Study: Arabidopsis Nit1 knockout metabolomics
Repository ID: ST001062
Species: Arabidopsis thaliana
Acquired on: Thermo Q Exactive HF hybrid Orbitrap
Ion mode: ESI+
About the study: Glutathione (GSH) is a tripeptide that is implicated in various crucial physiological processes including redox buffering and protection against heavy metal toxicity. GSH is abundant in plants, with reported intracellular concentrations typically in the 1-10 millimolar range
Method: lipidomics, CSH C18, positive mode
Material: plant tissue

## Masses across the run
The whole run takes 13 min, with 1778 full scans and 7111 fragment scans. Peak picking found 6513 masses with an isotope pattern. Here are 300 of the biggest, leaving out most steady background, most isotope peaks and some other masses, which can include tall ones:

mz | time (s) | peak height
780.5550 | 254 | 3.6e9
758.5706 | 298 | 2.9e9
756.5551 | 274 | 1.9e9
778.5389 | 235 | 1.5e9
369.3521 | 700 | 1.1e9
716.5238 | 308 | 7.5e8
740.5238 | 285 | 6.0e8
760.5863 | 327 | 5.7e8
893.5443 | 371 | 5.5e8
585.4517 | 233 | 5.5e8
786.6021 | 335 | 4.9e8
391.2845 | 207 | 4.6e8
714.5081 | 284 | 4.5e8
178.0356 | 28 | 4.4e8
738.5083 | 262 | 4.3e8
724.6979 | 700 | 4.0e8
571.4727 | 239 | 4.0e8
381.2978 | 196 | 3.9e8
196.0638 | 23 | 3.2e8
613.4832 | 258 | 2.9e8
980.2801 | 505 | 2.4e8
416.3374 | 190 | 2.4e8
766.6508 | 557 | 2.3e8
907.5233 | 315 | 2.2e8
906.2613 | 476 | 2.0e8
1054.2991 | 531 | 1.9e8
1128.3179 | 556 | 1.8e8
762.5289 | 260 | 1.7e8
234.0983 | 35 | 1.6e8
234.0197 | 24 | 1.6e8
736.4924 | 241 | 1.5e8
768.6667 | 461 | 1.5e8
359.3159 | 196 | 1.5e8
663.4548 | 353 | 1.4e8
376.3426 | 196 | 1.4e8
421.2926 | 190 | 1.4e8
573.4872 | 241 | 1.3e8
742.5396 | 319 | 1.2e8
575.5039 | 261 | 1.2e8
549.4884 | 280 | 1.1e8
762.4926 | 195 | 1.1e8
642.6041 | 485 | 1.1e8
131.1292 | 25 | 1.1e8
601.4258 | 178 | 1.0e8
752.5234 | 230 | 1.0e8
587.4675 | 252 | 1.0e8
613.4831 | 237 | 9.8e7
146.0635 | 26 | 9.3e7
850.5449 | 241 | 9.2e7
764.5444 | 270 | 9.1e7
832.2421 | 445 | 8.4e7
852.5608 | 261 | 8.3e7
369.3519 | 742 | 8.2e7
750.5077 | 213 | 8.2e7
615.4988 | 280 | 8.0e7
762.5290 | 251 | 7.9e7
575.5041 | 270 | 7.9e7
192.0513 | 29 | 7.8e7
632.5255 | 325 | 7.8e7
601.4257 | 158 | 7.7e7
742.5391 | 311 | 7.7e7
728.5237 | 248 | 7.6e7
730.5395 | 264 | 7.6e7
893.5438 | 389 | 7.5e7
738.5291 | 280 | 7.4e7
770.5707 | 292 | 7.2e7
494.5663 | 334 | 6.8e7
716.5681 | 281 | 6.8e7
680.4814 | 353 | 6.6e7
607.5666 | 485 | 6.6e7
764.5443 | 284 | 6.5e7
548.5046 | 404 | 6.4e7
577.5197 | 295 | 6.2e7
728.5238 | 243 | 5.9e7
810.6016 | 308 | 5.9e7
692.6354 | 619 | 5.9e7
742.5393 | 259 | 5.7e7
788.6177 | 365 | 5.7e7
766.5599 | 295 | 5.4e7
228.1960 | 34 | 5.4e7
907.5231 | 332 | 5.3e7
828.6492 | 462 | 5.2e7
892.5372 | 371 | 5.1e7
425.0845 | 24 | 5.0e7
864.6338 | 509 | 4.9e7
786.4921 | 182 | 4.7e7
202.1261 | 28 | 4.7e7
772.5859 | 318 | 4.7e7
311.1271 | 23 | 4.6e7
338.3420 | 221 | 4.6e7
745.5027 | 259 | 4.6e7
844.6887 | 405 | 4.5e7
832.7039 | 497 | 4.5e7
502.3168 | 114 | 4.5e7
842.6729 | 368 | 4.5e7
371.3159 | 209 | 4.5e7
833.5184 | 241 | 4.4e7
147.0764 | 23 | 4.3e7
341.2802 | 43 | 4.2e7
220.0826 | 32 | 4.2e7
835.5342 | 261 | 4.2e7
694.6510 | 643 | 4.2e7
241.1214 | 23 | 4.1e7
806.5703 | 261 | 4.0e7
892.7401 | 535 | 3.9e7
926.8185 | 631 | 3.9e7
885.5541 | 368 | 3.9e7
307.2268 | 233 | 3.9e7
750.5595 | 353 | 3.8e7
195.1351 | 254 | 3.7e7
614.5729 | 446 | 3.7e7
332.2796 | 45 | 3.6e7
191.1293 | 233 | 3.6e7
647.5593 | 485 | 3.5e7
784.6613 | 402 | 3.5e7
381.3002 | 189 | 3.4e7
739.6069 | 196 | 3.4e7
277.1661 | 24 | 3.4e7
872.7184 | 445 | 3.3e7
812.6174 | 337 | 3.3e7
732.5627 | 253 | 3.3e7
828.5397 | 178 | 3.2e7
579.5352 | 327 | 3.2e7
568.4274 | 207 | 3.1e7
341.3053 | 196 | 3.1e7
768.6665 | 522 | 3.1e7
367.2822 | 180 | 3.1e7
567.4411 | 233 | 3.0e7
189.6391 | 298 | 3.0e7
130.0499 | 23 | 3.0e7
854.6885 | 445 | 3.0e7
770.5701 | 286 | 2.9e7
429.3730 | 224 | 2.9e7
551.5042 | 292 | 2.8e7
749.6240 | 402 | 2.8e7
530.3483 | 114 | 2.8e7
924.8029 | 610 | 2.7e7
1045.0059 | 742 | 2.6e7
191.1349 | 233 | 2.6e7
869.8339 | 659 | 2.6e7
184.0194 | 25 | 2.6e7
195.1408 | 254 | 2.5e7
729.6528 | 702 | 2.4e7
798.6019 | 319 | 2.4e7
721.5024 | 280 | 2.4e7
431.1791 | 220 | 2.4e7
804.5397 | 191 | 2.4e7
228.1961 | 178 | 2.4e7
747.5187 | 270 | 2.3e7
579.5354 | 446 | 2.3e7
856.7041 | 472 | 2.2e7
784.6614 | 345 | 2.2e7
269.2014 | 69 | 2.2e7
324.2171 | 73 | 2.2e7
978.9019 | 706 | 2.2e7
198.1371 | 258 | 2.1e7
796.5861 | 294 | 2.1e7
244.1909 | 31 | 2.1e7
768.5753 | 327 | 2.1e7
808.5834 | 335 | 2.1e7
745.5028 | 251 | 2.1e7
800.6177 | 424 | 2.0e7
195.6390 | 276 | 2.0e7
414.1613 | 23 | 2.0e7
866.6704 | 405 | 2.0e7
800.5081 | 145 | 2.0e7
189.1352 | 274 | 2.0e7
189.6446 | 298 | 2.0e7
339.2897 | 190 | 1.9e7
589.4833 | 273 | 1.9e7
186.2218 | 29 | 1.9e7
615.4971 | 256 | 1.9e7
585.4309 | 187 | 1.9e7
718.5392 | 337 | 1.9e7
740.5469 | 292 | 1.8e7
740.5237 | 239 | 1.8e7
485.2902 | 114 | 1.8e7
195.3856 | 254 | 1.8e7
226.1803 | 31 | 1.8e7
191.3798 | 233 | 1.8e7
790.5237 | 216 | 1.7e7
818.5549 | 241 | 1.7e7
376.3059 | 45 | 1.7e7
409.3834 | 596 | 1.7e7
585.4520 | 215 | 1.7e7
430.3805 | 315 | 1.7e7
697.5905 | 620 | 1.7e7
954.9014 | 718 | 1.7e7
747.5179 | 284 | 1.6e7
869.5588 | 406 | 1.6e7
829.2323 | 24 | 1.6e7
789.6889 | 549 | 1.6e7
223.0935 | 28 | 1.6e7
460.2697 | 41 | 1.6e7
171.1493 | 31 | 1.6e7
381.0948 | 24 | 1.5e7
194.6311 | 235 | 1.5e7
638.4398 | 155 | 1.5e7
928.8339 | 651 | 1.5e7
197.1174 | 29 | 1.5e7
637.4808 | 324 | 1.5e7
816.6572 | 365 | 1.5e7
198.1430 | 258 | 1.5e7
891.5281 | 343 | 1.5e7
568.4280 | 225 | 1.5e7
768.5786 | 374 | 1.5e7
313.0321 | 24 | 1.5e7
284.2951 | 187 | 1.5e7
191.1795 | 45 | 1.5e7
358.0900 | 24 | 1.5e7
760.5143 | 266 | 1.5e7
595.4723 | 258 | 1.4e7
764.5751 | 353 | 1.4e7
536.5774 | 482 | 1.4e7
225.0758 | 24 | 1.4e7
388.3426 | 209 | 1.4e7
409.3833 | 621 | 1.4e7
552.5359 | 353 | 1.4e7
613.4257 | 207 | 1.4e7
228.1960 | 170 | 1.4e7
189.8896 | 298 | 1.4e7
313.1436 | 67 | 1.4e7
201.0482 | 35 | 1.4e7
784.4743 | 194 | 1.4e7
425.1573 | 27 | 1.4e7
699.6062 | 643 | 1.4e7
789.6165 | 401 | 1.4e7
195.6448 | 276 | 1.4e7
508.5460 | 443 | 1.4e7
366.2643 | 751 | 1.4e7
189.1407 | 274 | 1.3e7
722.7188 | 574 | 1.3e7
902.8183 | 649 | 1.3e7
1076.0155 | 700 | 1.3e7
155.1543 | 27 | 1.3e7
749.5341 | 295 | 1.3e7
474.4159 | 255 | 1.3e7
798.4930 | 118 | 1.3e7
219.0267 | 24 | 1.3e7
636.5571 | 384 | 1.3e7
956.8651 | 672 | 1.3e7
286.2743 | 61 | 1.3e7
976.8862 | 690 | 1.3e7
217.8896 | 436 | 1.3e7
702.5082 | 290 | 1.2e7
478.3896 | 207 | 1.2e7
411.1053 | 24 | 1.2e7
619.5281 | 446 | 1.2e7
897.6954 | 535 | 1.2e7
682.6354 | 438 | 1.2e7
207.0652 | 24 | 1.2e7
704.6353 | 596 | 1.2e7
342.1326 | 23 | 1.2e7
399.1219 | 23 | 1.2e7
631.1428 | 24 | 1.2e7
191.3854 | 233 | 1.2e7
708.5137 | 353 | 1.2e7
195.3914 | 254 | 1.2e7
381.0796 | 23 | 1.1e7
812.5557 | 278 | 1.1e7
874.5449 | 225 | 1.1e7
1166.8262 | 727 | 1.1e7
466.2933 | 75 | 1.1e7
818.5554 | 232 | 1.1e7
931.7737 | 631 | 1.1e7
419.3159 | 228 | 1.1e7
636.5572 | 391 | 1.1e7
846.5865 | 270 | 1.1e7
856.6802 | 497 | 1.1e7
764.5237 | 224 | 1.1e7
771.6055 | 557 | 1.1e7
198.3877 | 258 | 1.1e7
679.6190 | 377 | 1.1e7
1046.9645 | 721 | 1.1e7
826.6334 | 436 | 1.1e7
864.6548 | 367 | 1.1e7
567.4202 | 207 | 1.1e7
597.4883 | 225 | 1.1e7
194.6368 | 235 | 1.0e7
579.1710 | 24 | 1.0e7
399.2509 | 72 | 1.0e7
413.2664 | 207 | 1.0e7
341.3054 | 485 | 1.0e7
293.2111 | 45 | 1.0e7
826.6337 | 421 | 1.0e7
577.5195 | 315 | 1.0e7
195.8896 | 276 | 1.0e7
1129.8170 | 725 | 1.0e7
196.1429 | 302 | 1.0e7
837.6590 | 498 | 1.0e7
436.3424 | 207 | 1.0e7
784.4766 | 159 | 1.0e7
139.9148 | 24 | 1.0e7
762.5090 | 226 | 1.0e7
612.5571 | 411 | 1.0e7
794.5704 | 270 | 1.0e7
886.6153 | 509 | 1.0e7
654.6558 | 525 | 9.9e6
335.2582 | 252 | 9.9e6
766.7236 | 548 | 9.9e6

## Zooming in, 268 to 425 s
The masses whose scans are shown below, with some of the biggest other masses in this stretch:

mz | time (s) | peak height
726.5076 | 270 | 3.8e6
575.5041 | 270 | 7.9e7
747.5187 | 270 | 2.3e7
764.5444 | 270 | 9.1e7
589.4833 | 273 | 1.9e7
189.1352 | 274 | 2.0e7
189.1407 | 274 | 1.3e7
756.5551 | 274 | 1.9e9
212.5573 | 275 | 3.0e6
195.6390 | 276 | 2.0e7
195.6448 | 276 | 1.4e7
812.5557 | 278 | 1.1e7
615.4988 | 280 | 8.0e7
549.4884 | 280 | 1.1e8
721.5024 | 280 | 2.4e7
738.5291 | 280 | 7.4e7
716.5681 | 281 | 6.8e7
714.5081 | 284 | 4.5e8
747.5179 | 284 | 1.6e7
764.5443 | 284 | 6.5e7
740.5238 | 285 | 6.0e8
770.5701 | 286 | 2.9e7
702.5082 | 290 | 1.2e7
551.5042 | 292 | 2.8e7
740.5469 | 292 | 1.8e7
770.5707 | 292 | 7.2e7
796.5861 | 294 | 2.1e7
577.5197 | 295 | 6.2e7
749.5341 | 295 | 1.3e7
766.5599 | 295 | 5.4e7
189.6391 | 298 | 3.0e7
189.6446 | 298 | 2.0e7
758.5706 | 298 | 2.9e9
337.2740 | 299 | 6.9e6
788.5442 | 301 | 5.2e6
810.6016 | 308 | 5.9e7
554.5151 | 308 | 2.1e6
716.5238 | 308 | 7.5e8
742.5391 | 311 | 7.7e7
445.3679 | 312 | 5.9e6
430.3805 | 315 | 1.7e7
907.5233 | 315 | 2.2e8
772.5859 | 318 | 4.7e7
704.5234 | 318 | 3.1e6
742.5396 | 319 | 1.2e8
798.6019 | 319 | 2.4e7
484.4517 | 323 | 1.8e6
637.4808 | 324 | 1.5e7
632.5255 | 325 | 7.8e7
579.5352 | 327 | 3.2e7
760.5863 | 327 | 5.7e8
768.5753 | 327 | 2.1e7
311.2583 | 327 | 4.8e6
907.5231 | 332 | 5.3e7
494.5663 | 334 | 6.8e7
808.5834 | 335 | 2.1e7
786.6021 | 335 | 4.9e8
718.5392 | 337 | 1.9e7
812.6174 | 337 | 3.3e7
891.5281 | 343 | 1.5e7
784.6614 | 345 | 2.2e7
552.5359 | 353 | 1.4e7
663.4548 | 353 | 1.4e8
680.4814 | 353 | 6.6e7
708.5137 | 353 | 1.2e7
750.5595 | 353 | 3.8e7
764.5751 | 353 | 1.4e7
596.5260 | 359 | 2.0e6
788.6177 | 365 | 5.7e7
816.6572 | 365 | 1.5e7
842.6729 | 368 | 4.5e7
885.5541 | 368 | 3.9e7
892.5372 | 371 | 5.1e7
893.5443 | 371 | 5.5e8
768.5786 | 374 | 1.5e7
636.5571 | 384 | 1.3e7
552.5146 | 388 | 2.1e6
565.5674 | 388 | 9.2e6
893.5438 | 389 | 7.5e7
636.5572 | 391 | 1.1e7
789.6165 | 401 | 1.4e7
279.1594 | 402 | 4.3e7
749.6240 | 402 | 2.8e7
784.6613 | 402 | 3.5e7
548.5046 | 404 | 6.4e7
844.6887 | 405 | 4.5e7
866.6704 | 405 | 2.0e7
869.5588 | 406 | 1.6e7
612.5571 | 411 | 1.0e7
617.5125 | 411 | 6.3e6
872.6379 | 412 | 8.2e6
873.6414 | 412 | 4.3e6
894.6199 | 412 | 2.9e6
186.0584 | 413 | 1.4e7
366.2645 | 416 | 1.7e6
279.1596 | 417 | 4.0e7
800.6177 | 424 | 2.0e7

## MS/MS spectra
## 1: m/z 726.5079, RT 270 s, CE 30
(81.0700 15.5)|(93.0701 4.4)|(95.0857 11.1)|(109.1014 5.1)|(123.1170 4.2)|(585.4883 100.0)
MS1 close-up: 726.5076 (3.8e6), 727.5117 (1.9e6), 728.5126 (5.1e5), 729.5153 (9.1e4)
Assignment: phosphatidylethanolamine; PE 35:4; C40H72NO8P; [M+H]+.
Peak formulas, by exact mass:
  81.0700 C6H9+
  93.0701 C7H9+
  95.0857 C7H11+
  109.1014 C8H13+
  123.1170 C9H15+
  585.4883 C38H65O4+

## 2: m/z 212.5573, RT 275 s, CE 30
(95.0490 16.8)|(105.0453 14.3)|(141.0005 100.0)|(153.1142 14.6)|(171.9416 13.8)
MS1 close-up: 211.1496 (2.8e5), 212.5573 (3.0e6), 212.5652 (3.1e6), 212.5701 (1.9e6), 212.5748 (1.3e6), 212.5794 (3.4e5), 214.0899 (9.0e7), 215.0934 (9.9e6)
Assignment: No confident match or formula. The spectrum may be mixed.

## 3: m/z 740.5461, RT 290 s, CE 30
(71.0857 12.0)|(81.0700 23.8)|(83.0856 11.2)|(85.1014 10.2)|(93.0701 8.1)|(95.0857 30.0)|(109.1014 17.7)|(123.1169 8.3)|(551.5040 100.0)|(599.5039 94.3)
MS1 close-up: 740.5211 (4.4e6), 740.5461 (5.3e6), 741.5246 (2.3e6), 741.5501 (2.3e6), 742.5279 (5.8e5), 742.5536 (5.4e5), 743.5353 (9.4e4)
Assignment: Precursor ion composition C38H79NO10P+; no structure assigned.
Peak formulas, by exact mass:
  71.0857 C5H11+
  81.0700 C6H9+
  83.0856 C6H11+
  85.1014 C6H13+
  93.0701 C7H9+
  95.0857 C7H11+
  109.1014 C8H13+
  123.1169 C9H15+
  551.5040 C35H67O4+

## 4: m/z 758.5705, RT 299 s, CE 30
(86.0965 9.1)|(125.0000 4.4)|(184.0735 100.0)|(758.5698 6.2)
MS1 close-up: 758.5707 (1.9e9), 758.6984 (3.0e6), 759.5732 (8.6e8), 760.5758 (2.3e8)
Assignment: Lipid PC 34:2 (C42H80NO8P, [M+H]+); chains and positions are not fixed. Confidence 0.99.
Peak formulas, by exact mass:
  86.0965 C5H12N+
  125.0000 C2H6O4P+
  184.0735 C5H15NO4P+
  758.5698 C42H81NO8P+ (precursor)

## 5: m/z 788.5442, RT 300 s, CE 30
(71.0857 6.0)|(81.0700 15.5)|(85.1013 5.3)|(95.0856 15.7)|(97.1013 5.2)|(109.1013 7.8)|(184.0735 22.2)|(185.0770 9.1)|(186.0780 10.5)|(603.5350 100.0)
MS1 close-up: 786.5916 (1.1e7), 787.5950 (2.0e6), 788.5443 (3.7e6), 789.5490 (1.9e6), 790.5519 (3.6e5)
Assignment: Lipid: PS 36:2 (C42H78NO10P, [M+H]+). Only the total of carbons and double bonds is known.
Peak formulas, by exact mass:
  71.0857 C5H11+
  81.0700 C6H9+
  85.1013 C6H13+
  95.0856 C7H11+
  97.1013 C7H13+
  109.1013 C8H13+
  603.5350 C39H71O4+

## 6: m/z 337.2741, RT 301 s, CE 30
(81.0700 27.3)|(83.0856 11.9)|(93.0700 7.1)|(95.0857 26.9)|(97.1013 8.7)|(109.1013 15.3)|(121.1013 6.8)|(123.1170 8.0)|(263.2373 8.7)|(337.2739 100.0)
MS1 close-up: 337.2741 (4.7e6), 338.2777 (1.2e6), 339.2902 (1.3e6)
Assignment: The ion is C21H37O3+. May be an in-source fragment. Confidence 1.00.
Peak formulas, by exact mass:
  81.0700 C6H9+
  83.0856 C6H11+
  93.0700 C7H9+
  95.0857 C7H11+
  97.1013 C7H13+
  109.1013 C8H13+
  121.1013 C9H13+
  123.1170 C9H15+
  263.2373 C18H31O+ loss of C3H6O2
  337.2739 C21H37O3+ (precursor)

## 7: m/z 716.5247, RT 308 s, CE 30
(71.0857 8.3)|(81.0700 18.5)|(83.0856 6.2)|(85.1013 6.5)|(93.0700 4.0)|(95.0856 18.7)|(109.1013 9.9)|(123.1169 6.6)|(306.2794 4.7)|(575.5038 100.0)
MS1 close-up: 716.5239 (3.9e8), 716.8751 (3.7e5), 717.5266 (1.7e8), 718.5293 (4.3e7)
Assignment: Fragments are those of a phosphatidylethanolamine. Mass fits PE 34:2, C39H74NO8P, as [M+H]+. Sum composition; the individual chains are not resolved.
Peak formulas, by exact mass:
  71.0857 C5H11+
  81.0700 C6H9+
  83.0856 C6H11+
  85.1013 C6H13+
  93.0700 C7H9+
  95.0856 C7H11+
  109.1013 C8H13+
  123.1169 C9H15+
  306.2794 C20H36NO+
  575.5038 C37H67O4+

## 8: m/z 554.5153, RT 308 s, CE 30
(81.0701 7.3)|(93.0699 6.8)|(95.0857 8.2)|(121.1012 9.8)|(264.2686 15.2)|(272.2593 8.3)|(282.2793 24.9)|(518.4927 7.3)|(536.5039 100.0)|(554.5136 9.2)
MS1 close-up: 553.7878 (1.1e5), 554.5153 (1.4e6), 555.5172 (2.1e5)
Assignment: Ion C34H68NO4+, likely [M+H]+ of C34H67NO4; structure open. Confidence 0.98. Likely class: Sphingolipids.
Peak formulas, by exact mass:
  81.0701 C6H9+
  93.0699 C7H9+
  95.0857 C7H11+
  121.1012 C9H13+
  264.2686 C18H34N+
  272.2593 C16H34NO2+
  282.2793 C18H36NO+
  518.4927 C34H64NO2+ loss of 2 H2O
  536.5039 C34H66NO3+ loss of H2O
  554.5136 C34H68NO4+ (precursor)

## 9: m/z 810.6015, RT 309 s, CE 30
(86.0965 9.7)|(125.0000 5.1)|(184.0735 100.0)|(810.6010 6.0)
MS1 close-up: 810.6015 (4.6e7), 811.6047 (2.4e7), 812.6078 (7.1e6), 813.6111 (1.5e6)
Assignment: Ion C46H85NO8P+, likely [M+H]+ of C46H84NO8P; structure open. Confidence 0.93. Likely class: Glycerophospholipids.
Peak formulas, by exact mass:
  86.0965 C5H12N+
  125.0000 C2H6O4P+
  184.0735 C5H15NO4P+
  810.6010 C46H85NO8P+ (precursor)

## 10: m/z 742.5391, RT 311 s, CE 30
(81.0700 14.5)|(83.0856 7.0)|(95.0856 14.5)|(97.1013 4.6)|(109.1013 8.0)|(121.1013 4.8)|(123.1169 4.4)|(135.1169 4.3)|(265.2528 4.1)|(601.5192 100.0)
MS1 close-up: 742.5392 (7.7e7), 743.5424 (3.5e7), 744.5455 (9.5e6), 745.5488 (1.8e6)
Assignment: [M+H]+ of PE 36:3, C41H76NO8P (rule-based lipid annotation).
Peak formulas, by exact mass:
  81.0700 C6H9+
  83.0856 C6H11+
  95.0856 C7H11+
  97.1013 C7H13+
  109.1013 C8H13+
  121.1013 C9H13+
  123.1169 C9H15+
  135.1169 C10H15+
  265.2528 C18H33O+
  601.5192 C39H69O4+

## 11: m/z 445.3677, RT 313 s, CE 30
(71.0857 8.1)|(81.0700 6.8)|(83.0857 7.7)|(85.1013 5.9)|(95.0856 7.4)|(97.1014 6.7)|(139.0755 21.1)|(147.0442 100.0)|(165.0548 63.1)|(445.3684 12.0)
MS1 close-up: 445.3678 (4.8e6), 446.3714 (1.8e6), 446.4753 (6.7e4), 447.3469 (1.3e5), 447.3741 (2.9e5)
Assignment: The ion is C29H49O3+. Confidence 0.96.
Peak formulas, by exact mass:
  71.0857 C5H11+
  81.0700 C6H9+
  83.0857 C6H11+
  85.1013 C6H13+
  95.0856 C7H11+
  97.1014 C7H13+
  139.0755 C8H11O2+
  147.0442 C9H7O2+
  165.0548 C9H9O3+
  445.3684 C29H49O3+ (precursor)

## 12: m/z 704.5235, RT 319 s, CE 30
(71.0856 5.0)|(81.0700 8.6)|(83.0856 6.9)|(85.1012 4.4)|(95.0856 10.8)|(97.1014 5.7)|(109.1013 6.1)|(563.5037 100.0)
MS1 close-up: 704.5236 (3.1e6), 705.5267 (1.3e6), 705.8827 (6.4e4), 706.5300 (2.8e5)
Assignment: Level 3: PE 33:1 | C38H74NO8P | [M+H]+.
Peak formulas, by exact mass:
  71.0856 C5H11+
  81.0700 C6H9+
  83.0856 C6H11+
  85.1012 C6H13+
  95.0856 C7H11+
  97.1014 C7H13+
  109.1013 C8H13+
  563.5037 C36H67O4+

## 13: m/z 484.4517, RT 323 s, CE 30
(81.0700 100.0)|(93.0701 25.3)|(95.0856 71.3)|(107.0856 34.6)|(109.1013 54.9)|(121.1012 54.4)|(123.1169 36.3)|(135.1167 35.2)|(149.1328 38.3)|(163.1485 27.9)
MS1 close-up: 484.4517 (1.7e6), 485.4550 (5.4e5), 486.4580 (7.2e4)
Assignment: The ion is C33H58NO+. Confidence 0.92. Likely class: Prenol lipids.
Peak formulas, by exact mass:
  81.0700 C6H9+
  93.0701 C7H9+
  95.0856 C7H11+
  107.0856 C8H11+
  109.1013 C8H13+
  121.1012 C9H13+
  123.1169 C9H15+
  135.1167 C10H15+
  149.1328 C11H17+
  163.1485 C12H19+

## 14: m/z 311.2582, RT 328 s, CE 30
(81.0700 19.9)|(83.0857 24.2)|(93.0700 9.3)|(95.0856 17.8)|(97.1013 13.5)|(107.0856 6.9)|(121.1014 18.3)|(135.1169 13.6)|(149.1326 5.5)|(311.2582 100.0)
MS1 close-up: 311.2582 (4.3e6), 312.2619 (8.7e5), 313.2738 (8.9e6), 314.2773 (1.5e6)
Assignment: The ion is C19H35O3+. Confidence 1.00. Likely class: Glycerolipids.
Peak formulas, by exact mass:
  81.0700 C6H9+
  83.0857 C6H11+
  93.0700 C7H9+
  95.0856 C7H11+
  97.1013 C7H13+
  107.0856 C8H11+
  121.1014 C9H13+
  135.1169 C10H15+
  149.1326 C11H17+
  311.2582 C19H35O3+ (precursor)

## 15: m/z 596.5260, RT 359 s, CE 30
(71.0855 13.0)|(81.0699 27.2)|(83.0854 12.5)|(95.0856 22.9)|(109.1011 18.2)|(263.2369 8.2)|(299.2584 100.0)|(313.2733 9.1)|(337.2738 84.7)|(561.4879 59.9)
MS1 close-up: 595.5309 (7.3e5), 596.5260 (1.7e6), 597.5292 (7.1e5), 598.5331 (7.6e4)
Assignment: Level 3: DG 15:0_18:2 | C36H66O5 | [M+NH4]+. Chain lengths come from the fragments; sn-positions and double-bond positions are open.
Peak formulas, by exact mass:
  71.0855 C5H11+
  81.0699 C6H9+
  83.0854 C6H11+
  95.0856 C7H11+
  109.1011 C8H13+
  263.2369 C18H31O+
  299.2584 C18H35O3+
  313.2733 C19H37O3+
  337.2738 C21H37O3+
  561.4879 C36H65O4+ loss of H2O + NH3

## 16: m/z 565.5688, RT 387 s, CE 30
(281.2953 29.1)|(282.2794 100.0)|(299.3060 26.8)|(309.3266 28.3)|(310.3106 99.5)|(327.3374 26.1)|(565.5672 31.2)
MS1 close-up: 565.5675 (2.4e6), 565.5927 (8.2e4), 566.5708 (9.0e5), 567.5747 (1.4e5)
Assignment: Likely N-[2-(hexadecanoylamino)ethyl]octadecanamide, CCCCCCCCCCCCCCCCCC(=O)NCCNC(=O)CCCCCCCCCCCCCCC or a close isomer (C36H72N2O2, [M+H]+). Confidence 0.73.
Peak formulas, by exact mass:
  281.2953 C18H37N2+
  282.2794 C18H36NO+
  299.3060 C18H39N2O+
  309.3266 C20H41N2+
  310.3106 C20H40NO+
  327.3374 C20H43N2O+
  565.5672 C36H73N2O2+ (precursor)

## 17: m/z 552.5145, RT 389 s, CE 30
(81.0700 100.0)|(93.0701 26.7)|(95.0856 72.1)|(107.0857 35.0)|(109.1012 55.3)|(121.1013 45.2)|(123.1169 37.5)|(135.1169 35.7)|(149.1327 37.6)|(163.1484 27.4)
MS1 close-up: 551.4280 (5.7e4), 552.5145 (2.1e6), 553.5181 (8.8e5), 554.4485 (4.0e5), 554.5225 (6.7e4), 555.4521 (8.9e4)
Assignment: The ion is C38H66NO+. Confidence 0.92. Likely class: Prenol lipids.
Peak formulas, by exact mass:
  81.0700 C6H9+
  93.0701 C7H9+
  95.0856 C7H11+
  107.0857 C8H11+
  109.1012 C8H13+
  121.1013 C9H13+
  123.1169 C9H15+
  135.1169 C10H15+
  149.1327 C11H17+
  163.1484 C12H19+

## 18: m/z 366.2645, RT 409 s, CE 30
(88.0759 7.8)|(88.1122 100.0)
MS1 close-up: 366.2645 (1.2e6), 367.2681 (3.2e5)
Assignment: Tentative composition C21H36NO4+. Confidence 0.80.
Peak formulas, by exact mass:
  88.0759 C4H10NO+
  88.1122 C5H14N+

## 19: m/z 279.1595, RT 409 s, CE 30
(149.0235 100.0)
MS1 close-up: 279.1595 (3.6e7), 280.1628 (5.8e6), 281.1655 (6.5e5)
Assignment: [M+H]+ of C16H22O4; a weak lead is Dibutyl phthalate, CCCCOC(=O)c1ccccc1C(=O)OCCCC or something close to it. Confidence 0.62. Likely class: Benzene and substituted derivatives.
Peak formulas, by exact mass:
  149.0235 C8H5O3+
Ranked candidates for C16H22O4 [M+H]+:
  Dibutyl phthalate, CCCCOC(=O)c1ccccc1C(=O)OCCCC: 0.44
  Diisobutyl phthalate, CC(C)COC(=O)c1ccccc1C(=O)OCC(C)C: 0.06
  Octyl hydrogen phthalate, CCCCCCCCOC(=O)c1ccccc1C(=O)O: 0.05
  other: 0.45

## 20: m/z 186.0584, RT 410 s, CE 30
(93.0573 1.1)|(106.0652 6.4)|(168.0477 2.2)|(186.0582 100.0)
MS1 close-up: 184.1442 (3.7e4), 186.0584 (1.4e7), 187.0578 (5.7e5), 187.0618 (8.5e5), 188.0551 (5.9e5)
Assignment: Tentative composition C8H12NO2S+. This spectrum alone may not be enough to confirm it. Confidence 0.82.
Peak formulas, by exact mass:
  93.0573 C6H7N+•
  106.0652 C7H8N+ loss of CH4O2S
  168.0477 C8H10NOS+ loss of H2O
  186.0582 C8H12NO2S+ (precursor)

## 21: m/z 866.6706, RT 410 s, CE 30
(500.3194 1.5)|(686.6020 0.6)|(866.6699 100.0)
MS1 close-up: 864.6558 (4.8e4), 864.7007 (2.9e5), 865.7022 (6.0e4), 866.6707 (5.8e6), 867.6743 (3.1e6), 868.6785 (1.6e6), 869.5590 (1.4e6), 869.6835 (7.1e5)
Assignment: Ion C48H93NNaO10+, likely [M+Na]+ of C48H93NO10; structure open. Confidence 0.88. Likely class: Sphingolipids.
Peak formulas, by exact mass:
  500.3194 C24H47NNaO8+
  866.6699 C48H93NNaO10+ (precursor)

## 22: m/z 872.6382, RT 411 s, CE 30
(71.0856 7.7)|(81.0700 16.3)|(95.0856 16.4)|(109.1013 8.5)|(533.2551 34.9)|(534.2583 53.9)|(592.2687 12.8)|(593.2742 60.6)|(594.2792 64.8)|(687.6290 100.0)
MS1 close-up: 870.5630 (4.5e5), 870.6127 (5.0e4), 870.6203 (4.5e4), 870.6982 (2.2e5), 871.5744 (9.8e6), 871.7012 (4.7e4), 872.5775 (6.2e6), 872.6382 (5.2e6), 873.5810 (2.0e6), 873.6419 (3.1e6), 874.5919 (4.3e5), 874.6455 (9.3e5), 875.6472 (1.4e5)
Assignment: Tentative composition C48H91NO10P+. Confidence 0.88. Likely class: Glycerophospholipids. The spectrum may be mixed.
Peak formulas, by exact mass:
  71.0856 C5H11+
  81.0700 C6H9+
  95.0856 C7H11+
  109.1013 C8H13+
  534.2583 C25H43O10P+•
  687.6290 C45H83O4+

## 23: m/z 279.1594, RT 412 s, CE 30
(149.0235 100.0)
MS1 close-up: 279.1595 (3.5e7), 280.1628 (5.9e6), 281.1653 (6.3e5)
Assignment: [M+H]+ of C16H22O4; a weak lead is Dibutyl phthalate, CCCCOC(=O)c1ccccc1C(=O)OCCCC or something close to it. Confidence 0.62. Likely class: Benzene and substituted derivatives.
Peak formulas, by exact mass:
  149.0235 C8H5O3+
Ranked candidates for C16H22O4 [M+H]+:
  Dibutyl phthalate, CCCCOC(=O)c1ccccc1C(=O)OCCCC: 0.44
  Diisobutyl phthalate, CC(C)COC(=O)c1ccccc1C(=O)OCC(C)C: 0.06
  Octyl hydrogen phthalate, CCCCCCCCOC(=O)c1ccccc1C(=O)O: 0.05
  other: 0.45

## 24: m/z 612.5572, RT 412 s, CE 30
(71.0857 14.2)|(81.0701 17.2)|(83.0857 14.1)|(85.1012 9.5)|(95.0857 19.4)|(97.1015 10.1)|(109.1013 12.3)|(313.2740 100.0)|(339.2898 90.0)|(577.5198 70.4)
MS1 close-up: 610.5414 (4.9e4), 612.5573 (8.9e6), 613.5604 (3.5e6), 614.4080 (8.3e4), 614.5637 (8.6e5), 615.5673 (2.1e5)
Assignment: Fragments are those of a diacylglycerol. Mass fits DG 16:0_18:1, C37H70O5, as [M+NH4]+. Chain lengths come from the fragments; sn-positions and double-bond positions are open.
Peak formulas, by exact mass:
  71.0857 C5H11+
  81.0701 C6H9+
  83.0857 C6H11+
  85.1012 C6H13+
  95.0857 C7H11+
  97.1015 C7H13+
  109.1013 C8H13+
  313.2740 C19H37O3+
  339.2898 C21H39O3+
  577.5198 C37H69O4+ loss of H2O + NH3

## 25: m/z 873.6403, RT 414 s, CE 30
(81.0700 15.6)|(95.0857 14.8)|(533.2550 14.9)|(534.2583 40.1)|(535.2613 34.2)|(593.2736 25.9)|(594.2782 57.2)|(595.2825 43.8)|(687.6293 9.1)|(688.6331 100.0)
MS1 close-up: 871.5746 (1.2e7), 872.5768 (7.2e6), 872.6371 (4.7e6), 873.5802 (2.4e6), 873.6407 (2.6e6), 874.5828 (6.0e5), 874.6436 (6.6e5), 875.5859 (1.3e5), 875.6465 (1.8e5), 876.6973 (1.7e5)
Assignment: Tentative composition C48H91NO10P+. The selected precursor is its M+1 isotope peak.

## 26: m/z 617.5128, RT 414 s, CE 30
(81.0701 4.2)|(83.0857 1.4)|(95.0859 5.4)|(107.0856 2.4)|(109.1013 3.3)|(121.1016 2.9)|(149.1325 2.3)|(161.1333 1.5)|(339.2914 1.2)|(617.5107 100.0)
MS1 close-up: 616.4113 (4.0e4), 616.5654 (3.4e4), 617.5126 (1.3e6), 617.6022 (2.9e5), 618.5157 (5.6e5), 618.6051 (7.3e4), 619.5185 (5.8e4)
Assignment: Comes out with scan 24, and together they fit one molecule, C37H70O5, as [M+NH4]+ there and [M+Na]+ here. So this ion is probably C37H70NaO5+.
Peak formulas, by exact mass:
  81.0701 C6H9+
  83.0857 C6H11+
  95.0859 C7H11+
  107.0856 C8H11+
  109.1013 C8H13+
  121.1016 C9H13+
  149.1325 C11H17+
  161.1333 C12H17+
  617.5107 C37H70NaO5+ (precursor)

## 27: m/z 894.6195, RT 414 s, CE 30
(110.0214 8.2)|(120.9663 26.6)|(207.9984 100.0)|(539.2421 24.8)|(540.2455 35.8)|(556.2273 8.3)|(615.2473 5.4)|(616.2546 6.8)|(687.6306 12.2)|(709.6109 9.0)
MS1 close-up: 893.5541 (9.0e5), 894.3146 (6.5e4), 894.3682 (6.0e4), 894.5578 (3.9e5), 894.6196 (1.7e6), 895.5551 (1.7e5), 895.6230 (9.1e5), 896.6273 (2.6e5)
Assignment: Ion C48H90NNaO10P+, likely [M+Na]+ of C48H90NO10P; structure open. Confidence 0.82. Likely class: Glycerophospholipids.
Peak formulas, by exact mass:
  110.0214 C3H5NNaO2+
  207.9984 C3H8NNaO6P+
  540.2455 C25H42NaO9P+•
  556.2273 C24H40NNaO10P+
  687.6306 C45H83O4+

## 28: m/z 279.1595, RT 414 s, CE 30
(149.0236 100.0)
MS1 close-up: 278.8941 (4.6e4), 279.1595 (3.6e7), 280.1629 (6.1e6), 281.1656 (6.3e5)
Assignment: [M+H]+ of C16H22O4; a weak lead is Dibutyl phthalate, CCCCOC(=O)c1ccccc1C(=O)OCCCC or something close to it. Confidence 0.62. Likely class: Benzene and substituted derivatives.
Peak formulas, by exact mass:
  149.0236 C8H5O3+
Ranked candidates for C16H22O4 [M+H]+:
  Dibutyl phthalate, CCCCOC(=O)c1ccccc1C(=O)OCCCC: 0.44
  Diisobutyl phthalate, CC(C)COC(=O)c1ccccc1C(=O)OCC(C)C: 0.06
  Octyl hydrogen phthalate, CCCCCCCCOC(=O)c1ccccc1C(=O)O: 0.05
  other: 0.45

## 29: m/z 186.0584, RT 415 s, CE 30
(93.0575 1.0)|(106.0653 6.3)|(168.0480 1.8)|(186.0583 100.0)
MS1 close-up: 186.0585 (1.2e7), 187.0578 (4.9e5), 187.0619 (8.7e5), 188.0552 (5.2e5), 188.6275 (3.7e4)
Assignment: Tentative composition C8H12NO2S+. This spectrum alone may not be enough to confirm it. Confidence 0.82.
Peak formulas, by exact mass:
  93.0575 C6H7N+•
  106.0653 C7H8N+ loss of CH4O2S
  168.0480 C8H10NOS+ loss of H2O
  186.0583 C8H12NO2S+ (precursor)

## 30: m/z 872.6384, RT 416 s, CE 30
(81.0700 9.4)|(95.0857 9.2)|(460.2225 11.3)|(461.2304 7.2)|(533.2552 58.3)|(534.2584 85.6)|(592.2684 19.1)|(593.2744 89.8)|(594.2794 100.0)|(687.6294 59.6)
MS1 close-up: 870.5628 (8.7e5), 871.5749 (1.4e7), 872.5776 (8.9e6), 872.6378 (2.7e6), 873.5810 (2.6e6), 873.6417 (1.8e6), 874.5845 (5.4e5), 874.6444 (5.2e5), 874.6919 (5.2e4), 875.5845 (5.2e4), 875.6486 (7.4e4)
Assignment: Appears at about the same time as scan 27, and the two masses fit one molecule, C48H90NO10P, as [M+Na]+ there and [M+H]+ here. So this ion is probably C48H91NO10P+.

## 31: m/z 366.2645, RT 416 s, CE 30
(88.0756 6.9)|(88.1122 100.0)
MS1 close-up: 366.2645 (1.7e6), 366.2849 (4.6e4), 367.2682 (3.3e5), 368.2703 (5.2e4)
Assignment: Tentative composition C21H36NO4+. Confidence 0.78.
Peak formulas, by exact mass:
  88.0756 C4H10NO+
  88.1122 C5H14N+

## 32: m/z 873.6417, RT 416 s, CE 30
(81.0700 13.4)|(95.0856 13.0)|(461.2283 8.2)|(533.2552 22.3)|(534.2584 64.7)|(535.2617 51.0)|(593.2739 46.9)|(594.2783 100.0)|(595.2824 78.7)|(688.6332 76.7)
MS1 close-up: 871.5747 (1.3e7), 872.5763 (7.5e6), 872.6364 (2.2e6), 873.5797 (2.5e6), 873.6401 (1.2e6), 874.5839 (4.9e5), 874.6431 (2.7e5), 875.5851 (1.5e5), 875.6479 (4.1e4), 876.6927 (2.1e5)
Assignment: Tentative composition C48H91NO10P+. The selected precursor is its M+1 isotope peak. The spectrum may be mixed.

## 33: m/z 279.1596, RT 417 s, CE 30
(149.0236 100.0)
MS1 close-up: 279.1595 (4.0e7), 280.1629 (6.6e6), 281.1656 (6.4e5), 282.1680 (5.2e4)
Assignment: [M+H]+ of C16H22O4; a weak lead is Dibutyl phthalate, CCCCOC(=O)c1ccccc1C(=O)OCCCC or something close to it. Confidence 0.59. Likely class: Benzene and substituted derivatives.
Peak formulas, by exact mass:
  149.0236 C8H5O3+
Ranked candidates for C16H22O4 [M+H]+:
  Dibutyl phthalate, CCCCOC(=O)c1ccccc1C(=O)OCCCC: 0.44
  Diisobutyl phthalate, CC(C)COC(=O)c1ccccc1C(=O)OCC(C)C: 0.06
  Octyl hydrogen phthalate, CCCCCCCCOC(=O)c1ccccc1C(=O)O: 0.05
  other: 0.45

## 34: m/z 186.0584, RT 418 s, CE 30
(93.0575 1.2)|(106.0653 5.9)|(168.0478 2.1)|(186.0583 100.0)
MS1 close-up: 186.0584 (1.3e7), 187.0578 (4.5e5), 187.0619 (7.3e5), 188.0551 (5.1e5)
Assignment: Tentative composition C8H12NO2S+. This spectrum alone may not be enough to confirm it. Confidence 0.82.
Peak formulas, by exact mass:
  93.0575 C6H7N+•
  106.0653 C7H8N+ loss of CH4O2S
  168.0478 C8H10NOS+ loss of H2O
  186.0583 C8H12NO2S+ (precursor)

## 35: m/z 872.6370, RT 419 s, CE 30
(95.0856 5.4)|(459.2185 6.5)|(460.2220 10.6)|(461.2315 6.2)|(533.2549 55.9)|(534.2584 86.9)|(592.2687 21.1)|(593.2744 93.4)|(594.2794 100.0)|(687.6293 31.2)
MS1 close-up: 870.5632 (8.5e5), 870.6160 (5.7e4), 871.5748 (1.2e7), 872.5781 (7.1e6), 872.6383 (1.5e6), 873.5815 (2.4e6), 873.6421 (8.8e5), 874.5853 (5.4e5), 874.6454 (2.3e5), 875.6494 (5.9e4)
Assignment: Comes out with scan 27, and the two masses fit one molecule, C48H90NO10P, as [M+Na]+ there and [M+H]+ here. The ion is then C48H91NO10P+.

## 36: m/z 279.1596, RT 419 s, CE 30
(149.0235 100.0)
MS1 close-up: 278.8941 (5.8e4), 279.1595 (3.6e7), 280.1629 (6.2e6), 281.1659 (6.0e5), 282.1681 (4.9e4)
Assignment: [M+H]+ of C16H22O4; a weak lead is Dibutyl phthalate, CCCCOC(=O)c1ccccc1C(=O)OCCCC or something close to it. Confidence 0.57. Likely class: Benzene and substituted derivatives.
Peak formulas, by exact mass:
  149.0235 C8H5O3+
Ranked candidates for C16H22O4 [M+H]+:
  Dibutyl phthalate, CCCCOC(=O)c1ccccc1C(=O)OCCCC: 0.44
  Diisobutyl phthalate, CC(C)COC(=O)c1ccccc1C(=O)OCC(C)C: 0.06
  Octyl hydrogen phthalate, CCCCCCCCOC(=O)c1ccccc1C(=O)O: 0.05
  other: 0.45

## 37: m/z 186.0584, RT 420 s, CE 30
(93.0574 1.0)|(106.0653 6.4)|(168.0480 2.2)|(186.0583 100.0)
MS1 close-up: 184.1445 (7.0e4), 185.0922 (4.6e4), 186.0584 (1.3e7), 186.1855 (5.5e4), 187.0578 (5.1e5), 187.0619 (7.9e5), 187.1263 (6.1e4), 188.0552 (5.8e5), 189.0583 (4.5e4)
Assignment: Tentative composition C8H12NO2S+. This spectrum alone may not be enough to confirm it. Confidence 0.84.
Peak formulas, by exact mass:
  93.0574 C6H7N+•
  106.0653 C7H8N+ loss of CH4O2S
  168.0480 C8H10NOS+ loss of H2O
  186.0583 C8H12NO2S+ (precursor)

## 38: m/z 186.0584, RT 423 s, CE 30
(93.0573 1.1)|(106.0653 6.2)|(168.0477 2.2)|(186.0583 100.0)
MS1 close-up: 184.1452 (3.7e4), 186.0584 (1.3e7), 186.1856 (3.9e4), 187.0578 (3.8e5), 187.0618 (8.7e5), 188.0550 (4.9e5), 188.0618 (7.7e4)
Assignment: Tentative composition C8H12NO2S+. This spectrum alone may not be enough to confirm it. Confidence 0.81.
Peak formulas, by exact mass:
  93.0573 C6H7N+•
  106.0653 C7H8N+ loss of CH4O2S
  168.0477 C8H10NOS+ loss of H2O
  186.0583 C8H12NO2S+ (precursor)

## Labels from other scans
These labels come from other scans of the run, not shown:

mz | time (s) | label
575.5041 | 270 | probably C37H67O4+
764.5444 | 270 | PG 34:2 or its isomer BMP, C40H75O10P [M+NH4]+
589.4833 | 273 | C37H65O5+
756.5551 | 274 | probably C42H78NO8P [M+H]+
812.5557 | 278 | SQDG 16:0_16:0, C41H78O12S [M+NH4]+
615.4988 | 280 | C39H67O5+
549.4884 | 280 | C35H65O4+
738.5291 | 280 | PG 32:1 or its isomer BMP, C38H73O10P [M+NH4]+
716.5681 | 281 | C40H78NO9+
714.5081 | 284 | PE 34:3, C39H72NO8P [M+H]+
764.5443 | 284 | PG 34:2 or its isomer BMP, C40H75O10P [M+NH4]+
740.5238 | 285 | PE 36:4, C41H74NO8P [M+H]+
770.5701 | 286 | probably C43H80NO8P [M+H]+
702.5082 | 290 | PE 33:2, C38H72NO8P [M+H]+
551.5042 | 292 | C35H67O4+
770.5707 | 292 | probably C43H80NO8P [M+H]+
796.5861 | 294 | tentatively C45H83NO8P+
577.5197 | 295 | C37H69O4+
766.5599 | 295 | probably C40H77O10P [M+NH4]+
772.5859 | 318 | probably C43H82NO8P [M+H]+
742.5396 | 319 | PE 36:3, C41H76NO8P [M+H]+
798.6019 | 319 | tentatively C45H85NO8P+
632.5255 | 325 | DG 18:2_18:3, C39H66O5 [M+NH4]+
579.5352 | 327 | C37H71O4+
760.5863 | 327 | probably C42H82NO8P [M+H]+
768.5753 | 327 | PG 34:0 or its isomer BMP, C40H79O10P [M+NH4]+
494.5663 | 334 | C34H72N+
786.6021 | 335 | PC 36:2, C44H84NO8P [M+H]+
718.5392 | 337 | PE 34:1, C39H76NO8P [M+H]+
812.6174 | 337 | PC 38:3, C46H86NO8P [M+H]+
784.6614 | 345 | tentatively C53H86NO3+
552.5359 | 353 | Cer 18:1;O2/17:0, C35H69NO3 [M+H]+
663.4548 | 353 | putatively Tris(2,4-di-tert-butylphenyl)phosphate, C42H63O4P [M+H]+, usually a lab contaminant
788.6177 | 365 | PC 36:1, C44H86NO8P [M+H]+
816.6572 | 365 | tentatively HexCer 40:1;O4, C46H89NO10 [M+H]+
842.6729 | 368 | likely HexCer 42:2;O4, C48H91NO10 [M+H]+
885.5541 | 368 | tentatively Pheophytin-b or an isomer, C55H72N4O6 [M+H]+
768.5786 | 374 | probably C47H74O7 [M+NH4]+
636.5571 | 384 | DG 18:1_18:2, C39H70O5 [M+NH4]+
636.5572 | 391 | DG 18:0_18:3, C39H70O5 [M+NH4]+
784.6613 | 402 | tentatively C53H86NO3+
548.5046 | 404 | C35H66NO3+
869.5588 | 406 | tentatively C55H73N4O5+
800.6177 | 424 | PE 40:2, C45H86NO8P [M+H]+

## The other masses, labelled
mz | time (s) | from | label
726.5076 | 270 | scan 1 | PE 35:4, C40H72NO8P [M+H]+
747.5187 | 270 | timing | probably [M+H]+ of the molecule that gives 764.5444 (PG 34:2 or its isomer BMP)
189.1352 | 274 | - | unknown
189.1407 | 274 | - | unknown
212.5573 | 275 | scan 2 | unknown
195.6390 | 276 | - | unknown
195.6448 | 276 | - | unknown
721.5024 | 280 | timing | probably [M+H]+ of the molecule that gives 738.5291 (PG 32:1 or its isomer BMP)
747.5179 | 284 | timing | probably [M+H]+ of the molecule that gives 764.5443 (PG 34:2 or its isomer BMP)
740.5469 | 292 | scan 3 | C38H79NO10P+
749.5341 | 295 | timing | probably [M+H]+ of the molecule that gives 766.5599 (C40H77O10P)
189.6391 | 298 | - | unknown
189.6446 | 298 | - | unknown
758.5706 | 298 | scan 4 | PC 34:2, C42H80NO8P [M+H]+
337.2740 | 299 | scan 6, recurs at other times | C21H37O3+ (perhaps background, or a peak's tail)
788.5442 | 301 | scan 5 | PS 36:2, C42H78NO10P [M+H]+
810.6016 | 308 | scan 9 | probably C46H84NO8P [M+H]+
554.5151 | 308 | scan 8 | probably C34H67NO4 [M+H]+
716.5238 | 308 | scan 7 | PE 34:2, C39H74NO8P [M+H]+
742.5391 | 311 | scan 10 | PE 36:3, C41H76NO8P [M+H]+
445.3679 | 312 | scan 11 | C29H49O3+
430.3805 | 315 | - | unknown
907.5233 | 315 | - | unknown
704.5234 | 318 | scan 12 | PE 33:1, C38H74NO8P [M+H]+
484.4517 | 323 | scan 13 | C33H58NO+
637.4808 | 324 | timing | probably [M+Na]+ of the molecule that gives 632.5255 (DG 18:2_18:3)
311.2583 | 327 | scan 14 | C19H35O3+
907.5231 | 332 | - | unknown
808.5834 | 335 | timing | probably [M+Na]+ of the molecule that gives 786.6021 (PC 36:2)
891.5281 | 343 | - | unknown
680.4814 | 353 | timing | probably [M+NH4]+ of the molecule that gives 663.4548 (putatively Tris(2,4-di-tert-butylphenyl)phosphate), usually a lab contaminant
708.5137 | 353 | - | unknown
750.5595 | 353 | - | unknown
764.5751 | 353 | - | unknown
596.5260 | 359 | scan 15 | DG 15:0_18:2, C36H66O5 [M+NH4]+
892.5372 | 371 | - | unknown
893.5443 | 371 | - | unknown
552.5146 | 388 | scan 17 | C38H66NO+
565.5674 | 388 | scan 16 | likely N-[2-(hexadecanoylamino)ethyl]octadecanamide or an isomer, C36H72N2O2 [M+H]+, usually a lab contaminant
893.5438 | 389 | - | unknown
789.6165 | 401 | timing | probably [M+Na]+ of the molecule that gives 784.6613 (tentatively C53H82O3)
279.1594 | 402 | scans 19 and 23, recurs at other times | tentatively Dibutyl phthalate or an isomer, C16H22O4 [M+H]+, usually a lab contaminant (perhaps background, or a peak's tail)
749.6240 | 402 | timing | probably [M+H-H2O]+ of the molecule that gives 784.6613 (tentatively C53H82O3)
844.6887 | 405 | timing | probably [M+H]+ of the molecule that gives 866.6704 (C48H93NO10)
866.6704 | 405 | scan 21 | probably C48H93NO10 [M+Na]+
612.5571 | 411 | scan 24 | DG 16:0_18:1, C37H70O5 [M+NH4]+
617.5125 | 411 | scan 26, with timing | probably [M+Na]+ of the molecule that gives 612.5571 (DG 16:0_18:1)
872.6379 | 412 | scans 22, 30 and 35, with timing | probably [M+H]+ of the molecule that gives 894.6199 (C48H90NO10P)
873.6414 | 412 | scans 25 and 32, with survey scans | probably an isotope peak of 872.6379
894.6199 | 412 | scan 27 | probably C48H90NO10P [M+Na]+
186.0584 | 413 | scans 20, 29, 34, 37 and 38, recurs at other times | tentatively C8H12NO2S+ (perhaps background, or a peak's tail)
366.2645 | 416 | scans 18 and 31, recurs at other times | tentatively C21H36NO4+ (perhaps background, or a peak's tail)
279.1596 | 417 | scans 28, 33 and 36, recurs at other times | tentatively Dibutyl phthalate or an isomer, C16H22O4 [M+H]+, usually a lab contaminant (perhaps background, or a peak's tail)

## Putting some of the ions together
- At 270 s, 2 masses probably come from one molecule, PG 34:2 or its isomer BMP (C40H75O10P): 764.5444 [M+NH4]+ and 747.5187 [M+H]+.
- At 280 s, 2 masses probably come from one molecule, PG 32:1 or its isomer BMP (C38H73O10P): 738.5291 [M+NH4]+ and 721.5024 [M+H]+.
- At 284 s, 2 masses probably come from one molecule, PG 34:2 or its isomer BMP (C40H75O10P): 764.5443 [M+NH4]+ and 747.5179 [M+H]+.
- At 295 s, 2 masses probably come from one molecule, C40H77O10P: 766.5599 [M+NH4]+ and 749.5341 [M+H]+.
- At 325 s, 2 masses probably come from one molecule, DG 18:2_18:3 (C39H66O5): 632.5255 [M+NH4]+ and 637.4808 [M+Na]+.
- At 335 s, 2 masses probably come from one molecule, PC 36:2 (C44H84NO8P): 786.6021 [M+H]+ and 808.5834 [M+Na]+.
- At 353 s, 2 masses probably come from one molecule, putatively Tris(2,4-di-tert-butylphenyl)phosphate (C42H63O4P), usually a lab contaminant: 663.4548 [M+H]+ and 680.4814 [M+NH4]+.
- At 402 s, 3 masses probably come from one molecule, C53H82O3: 784.6613 [M+NH4]+, 789.6165 [M+Na]+ and 749.6240 [M+H-H2O]+.
- At 405 s, 2 masses probably come from one molecule, C48H93NO10: 866.6704 [M+Na]+ and 844.6887 [M+H]+.
- At 411 s, 2 masses probably come from one molecule, DG 16:0_18:1 (C37H70O5): 612.5571 [M+NH4]+ and 617.5125 [M+Na]+.
- At 412 s, 2 masses probably come from one molecule, C48H90NO10P: 894.6199 [M+Na]+ and 872.6379 [M+H]+.